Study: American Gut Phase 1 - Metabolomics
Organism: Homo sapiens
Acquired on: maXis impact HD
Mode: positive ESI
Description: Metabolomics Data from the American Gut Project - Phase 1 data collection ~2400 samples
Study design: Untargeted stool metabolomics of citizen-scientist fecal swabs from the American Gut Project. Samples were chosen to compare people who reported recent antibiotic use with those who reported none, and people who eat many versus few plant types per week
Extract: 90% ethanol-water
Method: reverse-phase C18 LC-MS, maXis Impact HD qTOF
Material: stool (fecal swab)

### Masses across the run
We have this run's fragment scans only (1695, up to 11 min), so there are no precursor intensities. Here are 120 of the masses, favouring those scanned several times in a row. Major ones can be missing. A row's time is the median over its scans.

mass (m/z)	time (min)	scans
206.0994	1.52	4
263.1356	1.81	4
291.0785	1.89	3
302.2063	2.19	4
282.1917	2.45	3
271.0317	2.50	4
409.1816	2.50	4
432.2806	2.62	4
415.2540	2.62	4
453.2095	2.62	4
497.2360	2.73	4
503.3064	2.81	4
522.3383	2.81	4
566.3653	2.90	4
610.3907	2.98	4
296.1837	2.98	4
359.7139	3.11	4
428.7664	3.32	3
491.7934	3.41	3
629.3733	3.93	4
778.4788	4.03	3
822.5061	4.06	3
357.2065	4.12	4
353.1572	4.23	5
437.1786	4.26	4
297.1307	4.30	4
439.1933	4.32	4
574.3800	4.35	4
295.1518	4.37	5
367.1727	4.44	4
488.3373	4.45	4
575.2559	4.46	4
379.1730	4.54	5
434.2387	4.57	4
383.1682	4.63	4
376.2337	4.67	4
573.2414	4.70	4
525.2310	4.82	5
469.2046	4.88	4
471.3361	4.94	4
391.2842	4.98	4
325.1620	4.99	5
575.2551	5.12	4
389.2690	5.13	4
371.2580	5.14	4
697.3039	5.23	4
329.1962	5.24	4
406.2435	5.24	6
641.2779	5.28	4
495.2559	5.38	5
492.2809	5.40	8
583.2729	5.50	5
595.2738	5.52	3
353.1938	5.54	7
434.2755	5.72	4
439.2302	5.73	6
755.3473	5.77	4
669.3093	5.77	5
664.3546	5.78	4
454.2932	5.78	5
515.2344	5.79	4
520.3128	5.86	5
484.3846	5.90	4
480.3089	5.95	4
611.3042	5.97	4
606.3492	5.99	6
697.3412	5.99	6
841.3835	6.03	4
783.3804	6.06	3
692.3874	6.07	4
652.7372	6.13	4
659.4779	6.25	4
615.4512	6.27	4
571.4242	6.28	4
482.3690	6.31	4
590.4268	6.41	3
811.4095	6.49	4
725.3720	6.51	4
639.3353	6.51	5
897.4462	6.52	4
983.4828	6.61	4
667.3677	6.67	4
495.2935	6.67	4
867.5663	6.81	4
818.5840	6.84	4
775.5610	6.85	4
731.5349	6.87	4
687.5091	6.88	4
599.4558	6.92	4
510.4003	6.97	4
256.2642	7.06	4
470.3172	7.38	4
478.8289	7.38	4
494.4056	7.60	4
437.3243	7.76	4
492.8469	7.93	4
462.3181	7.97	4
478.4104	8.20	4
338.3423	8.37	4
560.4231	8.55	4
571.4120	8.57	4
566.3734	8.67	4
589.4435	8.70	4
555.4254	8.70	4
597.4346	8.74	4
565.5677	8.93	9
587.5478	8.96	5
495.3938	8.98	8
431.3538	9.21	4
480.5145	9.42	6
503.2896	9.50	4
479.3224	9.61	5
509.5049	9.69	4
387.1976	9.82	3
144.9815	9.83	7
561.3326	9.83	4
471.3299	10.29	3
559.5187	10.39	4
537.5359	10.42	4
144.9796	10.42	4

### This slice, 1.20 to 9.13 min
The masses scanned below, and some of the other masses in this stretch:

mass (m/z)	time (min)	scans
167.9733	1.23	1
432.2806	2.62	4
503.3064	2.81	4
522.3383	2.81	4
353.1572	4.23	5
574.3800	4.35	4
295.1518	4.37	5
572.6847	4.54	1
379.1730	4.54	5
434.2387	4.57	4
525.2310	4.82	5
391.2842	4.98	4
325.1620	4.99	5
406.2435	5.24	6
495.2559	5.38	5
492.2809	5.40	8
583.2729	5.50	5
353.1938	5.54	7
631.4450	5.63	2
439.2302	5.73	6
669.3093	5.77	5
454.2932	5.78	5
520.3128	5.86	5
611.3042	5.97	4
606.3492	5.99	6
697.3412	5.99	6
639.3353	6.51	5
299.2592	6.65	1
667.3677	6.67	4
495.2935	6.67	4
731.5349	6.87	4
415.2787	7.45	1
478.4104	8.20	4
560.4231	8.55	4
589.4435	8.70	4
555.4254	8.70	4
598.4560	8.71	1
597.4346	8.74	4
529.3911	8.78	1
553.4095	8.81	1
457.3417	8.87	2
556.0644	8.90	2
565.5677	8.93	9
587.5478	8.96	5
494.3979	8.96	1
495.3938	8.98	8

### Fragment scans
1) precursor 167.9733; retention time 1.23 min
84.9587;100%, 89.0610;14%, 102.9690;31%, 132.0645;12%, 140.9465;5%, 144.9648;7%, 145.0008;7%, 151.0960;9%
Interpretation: Reads as inorganic or metal-containing ion.

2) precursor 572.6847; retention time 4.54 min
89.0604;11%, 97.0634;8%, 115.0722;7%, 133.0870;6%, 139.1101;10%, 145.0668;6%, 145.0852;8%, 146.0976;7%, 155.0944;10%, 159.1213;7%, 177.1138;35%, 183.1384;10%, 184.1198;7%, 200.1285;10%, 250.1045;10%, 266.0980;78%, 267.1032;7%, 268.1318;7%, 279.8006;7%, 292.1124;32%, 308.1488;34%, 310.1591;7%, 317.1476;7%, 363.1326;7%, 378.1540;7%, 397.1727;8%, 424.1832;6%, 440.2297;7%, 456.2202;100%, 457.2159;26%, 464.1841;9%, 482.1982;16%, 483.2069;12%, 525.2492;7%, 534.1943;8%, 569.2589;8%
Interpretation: By mass alone: 89.0604 C4H9O2+.

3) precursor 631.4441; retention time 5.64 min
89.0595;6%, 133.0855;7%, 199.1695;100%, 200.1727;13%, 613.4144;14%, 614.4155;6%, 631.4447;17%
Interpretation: By mass alone: 89.0595 C4H9O2+. Candidate ion formulas, none certain: C35H59N4O6+, score 0.15; C40H59N2O4+, score 0.09.

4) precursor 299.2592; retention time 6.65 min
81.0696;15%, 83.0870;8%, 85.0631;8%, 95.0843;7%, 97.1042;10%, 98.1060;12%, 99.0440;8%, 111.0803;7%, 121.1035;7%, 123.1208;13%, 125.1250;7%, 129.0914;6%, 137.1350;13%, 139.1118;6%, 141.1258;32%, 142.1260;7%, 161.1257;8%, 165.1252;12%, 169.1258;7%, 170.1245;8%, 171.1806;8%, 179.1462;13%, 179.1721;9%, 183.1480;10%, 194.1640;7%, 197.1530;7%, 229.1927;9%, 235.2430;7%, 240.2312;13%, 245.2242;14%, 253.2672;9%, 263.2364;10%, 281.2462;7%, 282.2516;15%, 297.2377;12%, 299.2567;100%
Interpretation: Losses from the precursor: 2 H2O to 263.2364, CH2O2 + H2O to 235.2430. Composition C18H35O3+; not identified further. A better scan would help confirm this.

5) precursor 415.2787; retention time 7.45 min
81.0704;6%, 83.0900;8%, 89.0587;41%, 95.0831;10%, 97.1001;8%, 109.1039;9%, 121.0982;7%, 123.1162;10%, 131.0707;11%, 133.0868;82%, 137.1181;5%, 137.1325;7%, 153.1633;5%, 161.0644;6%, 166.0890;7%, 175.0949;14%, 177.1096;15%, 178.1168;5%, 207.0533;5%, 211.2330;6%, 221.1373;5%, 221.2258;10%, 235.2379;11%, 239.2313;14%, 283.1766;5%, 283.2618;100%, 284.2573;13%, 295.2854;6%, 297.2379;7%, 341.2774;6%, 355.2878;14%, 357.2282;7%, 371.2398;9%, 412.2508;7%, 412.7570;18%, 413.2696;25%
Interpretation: By mass alone: 137.1325 C10H17+, 131.0707 C6H11O3+, 123.1162 C9H15+, 97.1001 C7H13+, 89.0587 C4H9O2+.

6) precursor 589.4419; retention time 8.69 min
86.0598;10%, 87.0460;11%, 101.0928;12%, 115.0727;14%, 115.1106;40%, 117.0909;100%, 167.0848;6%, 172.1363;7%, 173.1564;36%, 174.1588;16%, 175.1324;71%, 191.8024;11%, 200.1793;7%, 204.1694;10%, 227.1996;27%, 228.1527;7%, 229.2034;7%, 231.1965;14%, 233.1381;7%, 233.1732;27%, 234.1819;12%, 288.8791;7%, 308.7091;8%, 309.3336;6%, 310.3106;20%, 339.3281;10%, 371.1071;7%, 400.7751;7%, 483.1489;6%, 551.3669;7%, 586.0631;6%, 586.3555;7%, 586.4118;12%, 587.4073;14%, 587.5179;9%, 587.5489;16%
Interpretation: Tentative composition C36H61O6+. A better scan would help confirm this.

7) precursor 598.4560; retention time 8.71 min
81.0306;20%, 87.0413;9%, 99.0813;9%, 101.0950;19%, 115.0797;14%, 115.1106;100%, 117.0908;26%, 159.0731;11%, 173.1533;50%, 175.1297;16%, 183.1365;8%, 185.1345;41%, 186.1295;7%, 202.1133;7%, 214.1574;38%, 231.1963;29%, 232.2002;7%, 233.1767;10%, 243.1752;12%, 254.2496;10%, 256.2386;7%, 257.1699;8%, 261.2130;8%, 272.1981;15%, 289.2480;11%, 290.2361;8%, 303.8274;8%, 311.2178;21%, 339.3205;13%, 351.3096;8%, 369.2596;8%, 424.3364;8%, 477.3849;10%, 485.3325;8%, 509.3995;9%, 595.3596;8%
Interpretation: Tentative composition C30H64NO10+. A better scan would help confirm this.

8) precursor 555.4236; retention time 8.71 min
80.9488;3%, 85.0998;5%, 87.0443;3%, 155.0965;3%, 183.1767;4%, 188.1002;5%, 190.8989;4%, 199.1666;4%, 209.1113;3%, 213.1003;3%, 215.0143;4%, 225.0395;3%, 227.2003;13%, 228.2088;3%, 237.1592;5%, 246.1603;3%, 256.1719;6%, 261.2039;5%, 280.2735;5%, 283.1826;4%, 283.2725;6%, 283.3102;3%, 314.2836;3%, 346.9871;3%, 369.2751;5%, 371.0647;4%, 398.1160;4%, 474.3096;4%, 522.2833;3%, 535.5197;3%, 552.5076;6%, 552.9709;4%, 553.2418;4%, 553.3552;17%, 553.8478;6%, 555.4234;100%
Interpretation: Composition C30H60NaO7+; not identified further. A better scan would help confirm this.

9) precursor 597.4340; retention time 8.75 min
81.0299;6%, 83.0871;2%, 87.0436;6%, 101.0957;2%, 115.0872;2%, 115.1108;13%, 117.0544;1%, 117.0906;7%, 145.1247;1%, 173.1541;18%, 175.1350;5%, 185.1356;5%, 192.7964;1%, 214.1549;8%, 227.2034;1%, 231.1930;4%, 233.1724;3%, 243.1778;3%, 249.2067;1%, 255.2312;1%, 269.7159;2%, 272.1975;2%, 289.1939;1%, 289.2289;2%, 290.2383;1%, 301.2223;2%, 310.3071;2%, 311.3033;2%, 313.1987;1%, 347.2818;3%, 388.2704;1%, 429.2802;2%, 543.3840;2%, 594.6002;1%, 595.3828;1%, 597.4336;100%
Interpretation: Tentative composition C32H62NaO8+. Another ion of the same compound would help confirm this.

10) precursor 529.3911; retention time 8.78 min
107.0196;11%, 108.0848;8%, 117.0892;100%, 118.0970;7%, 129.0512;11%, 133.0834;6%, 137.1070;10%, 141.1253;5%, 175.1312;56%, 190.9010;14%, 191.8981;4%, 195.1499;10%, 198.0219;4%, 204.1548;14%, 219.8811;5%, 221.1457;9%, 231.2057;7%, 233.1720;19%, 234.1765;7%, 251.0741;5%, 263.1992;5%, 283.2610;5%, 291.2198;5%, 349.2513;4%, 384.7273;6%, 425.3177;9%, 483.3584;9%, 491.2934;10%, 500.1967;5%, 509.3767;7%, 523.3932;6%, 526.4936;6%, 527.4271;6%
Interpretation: Tentative composition C33H53O5+. A better scan would help confirm this. Much of the strong signal is not assigned to this ion.

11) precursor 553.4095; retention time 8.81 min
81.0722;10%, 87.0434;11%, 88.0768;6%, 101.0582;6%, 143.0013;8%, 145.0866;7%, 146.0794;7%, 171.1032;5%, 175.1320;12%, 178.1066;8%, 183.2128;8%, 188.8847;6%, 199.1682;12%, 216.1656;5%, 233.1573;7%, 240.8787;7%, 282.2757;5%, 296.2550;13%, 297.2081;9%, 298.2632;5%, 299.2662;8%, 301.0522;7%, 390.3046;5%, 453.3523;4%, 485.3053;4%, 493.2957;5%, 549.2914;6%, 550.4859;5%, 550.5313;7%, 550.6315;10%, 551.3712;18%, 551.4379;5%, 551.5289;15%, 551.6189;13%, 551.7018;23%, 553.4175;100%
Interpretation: By mass alone: 145.0866 C7H13O3+, 87.0434 C4H7O2+.

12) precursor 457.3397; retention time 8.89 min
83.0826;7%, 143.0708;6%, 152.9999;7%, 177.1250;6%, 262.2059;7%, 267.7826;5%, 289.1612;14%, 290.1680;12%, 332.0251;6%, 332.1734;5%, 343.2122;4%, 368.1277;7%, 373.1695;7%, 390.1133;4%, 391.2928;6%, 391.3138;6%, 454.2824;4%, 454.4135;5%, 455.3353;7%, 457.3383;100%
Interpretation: Tentative composition C24H51NaO4P+. A better scan would help confirm this.

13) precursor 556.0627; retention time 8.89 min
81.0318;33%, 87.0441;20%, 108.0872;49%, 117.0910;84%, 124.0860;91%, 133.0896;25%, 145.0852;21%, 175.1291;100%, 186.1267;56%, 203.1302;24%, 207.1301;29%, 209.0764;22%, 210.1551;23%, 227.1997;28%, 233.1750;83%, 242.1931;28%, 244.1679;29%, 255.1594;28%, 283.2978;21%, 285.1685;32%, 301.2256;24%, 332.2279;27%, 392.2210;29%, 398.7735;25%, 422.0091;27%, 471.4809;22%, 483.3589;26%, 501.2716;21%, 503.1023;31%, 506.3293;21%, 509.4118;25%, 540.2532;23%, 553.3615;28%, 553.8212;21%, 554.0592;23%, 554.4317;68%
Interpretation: By mass alone: 124.0860 C6H10N3+, 117.0910 C6H13O2+, 87.0441 C4H7O2+.

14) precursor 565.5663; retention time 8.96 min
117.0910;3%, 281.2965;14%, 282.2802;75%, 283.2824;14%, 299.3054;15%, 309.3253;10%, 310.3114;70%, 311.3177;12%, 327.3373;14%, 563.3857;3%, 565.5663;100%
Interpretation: Peaks explained: 310.3114 C20H40NO+, 282.2802 C18H36NO+. [M+H]+ of C36H72N2O2; probably N-[2-(hexadecanoylamino)ethyl]octadecanamide, CCCCCCCCCCCCCCCCCC(=O)NCCNC(=O)CCCCCCCCCCCCCCC or a near isomer. Likely class: Fatty Acyls.

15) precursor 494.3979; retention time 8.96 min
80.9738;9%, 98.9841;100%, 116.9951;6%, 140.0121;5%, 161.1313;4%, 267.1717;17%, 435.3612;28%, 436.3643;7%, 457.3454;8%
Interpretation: Tentative composition C26H57NO5P+. A better scan would help confirm this.

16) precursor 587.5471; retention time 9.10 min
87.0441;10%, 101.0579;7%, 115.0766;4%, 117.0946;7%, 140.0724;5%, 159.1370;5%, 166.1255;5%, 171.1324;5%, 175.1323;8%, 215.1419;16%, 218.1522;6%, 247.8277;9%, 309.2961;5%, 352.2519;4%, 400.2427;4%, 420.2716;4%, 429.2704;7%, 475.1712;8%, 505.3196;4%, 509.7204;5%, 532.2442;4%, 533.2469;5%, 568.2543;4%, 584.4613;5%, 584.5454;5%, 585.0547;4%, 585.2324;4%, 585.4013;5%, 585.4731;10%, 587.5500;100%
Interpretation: Comes out with scan 14, and together they fit one molecule, C36H72N2O2, as [M+H]+ there and [M+Na]+ here. The ion is then C36H72N2NaO2+.

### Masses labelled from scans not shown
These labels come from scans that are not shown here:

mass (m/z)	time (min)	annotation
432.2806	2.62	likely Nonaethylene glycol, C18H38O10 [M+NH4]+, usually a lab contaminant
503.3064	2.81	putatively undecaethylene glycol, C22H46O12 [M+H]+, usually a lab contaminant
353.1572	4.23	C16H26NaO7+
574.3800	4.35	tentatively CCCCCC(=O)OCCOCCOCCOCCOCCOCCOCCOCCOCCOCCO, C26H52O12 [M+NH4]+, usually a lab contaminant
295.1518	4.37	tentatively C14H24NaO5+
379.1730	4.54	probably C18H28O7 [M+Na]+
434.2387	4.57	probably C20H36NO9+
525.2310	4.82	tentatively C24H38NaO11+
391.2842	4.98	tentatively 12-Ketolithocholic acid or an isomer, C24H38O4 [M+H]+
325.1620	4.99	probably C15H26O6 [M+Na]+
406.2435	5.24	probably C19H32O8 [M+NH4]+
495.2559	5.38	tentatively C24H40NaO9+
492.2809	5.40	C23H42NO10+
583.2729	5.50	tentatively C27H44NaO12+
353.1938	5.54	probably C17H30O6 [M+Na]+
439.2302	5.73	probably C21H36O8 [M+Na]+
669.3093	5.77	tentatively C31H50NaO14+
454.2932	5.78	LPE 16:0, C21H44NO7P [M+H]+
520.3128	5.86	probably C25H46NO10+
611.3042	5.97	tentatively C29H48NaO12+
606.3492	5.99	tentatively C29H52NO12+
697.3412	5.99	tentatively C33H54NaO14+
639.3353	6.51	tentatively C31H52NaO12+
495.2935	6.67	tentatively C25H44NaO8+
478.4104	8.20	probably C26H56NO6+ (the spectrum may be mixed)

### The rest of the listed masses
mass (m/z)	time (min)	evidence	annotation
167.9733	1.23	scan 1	probably an inorganic or metal-containing ion
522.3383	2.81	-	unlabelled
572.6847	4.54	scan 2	unlabelled
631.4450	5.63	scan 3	unlabelled
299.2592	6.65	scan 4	probably C18H35O3+
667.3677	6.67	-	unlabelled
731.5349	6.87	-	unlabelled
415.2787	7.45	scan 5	unlabelled
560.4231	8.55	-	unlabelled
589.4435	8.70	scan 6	tentatively C36H61O6+
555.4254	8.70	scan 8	probably C30H60NaO7+
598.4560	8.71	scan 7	tentatively C30H64NO10+
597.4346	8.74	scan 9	tentatively C32H62NaO8+
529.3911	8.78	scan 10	tentatively C33H53O5+ (the spectrum may be mixed)
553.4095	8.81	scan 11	unlabelled
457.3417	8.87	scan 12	tentatively C24H51NaO4P+
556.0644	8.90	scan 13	unlabelled
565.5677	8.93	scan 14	likely N-[2-(hexadecanoylamino)ethyl]octadecanamide or an isomer, C36H72N2O2 [M+H]+, usually a lab contaminant
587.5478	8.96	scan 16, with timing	probably [M+Na]+ of the molecule that gives 565.5677 (likely N-[2-(hexadecanoylamino)ethyl]octadecanamide or an isomer), usually a lab contaminant
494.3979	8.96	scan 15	tentatively C26H57NO5P+
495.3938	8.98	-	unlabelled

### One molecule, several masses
- At 8.93 min, 2 masses probably come from one molecule, likely N-[2-(hexadecanoylamino)ethyl]octadecanamide or an isomer (C36H72N2O2), usually a lab contaminant: 565.5677 [M+H]+ and 587.5478 [M+Na]+.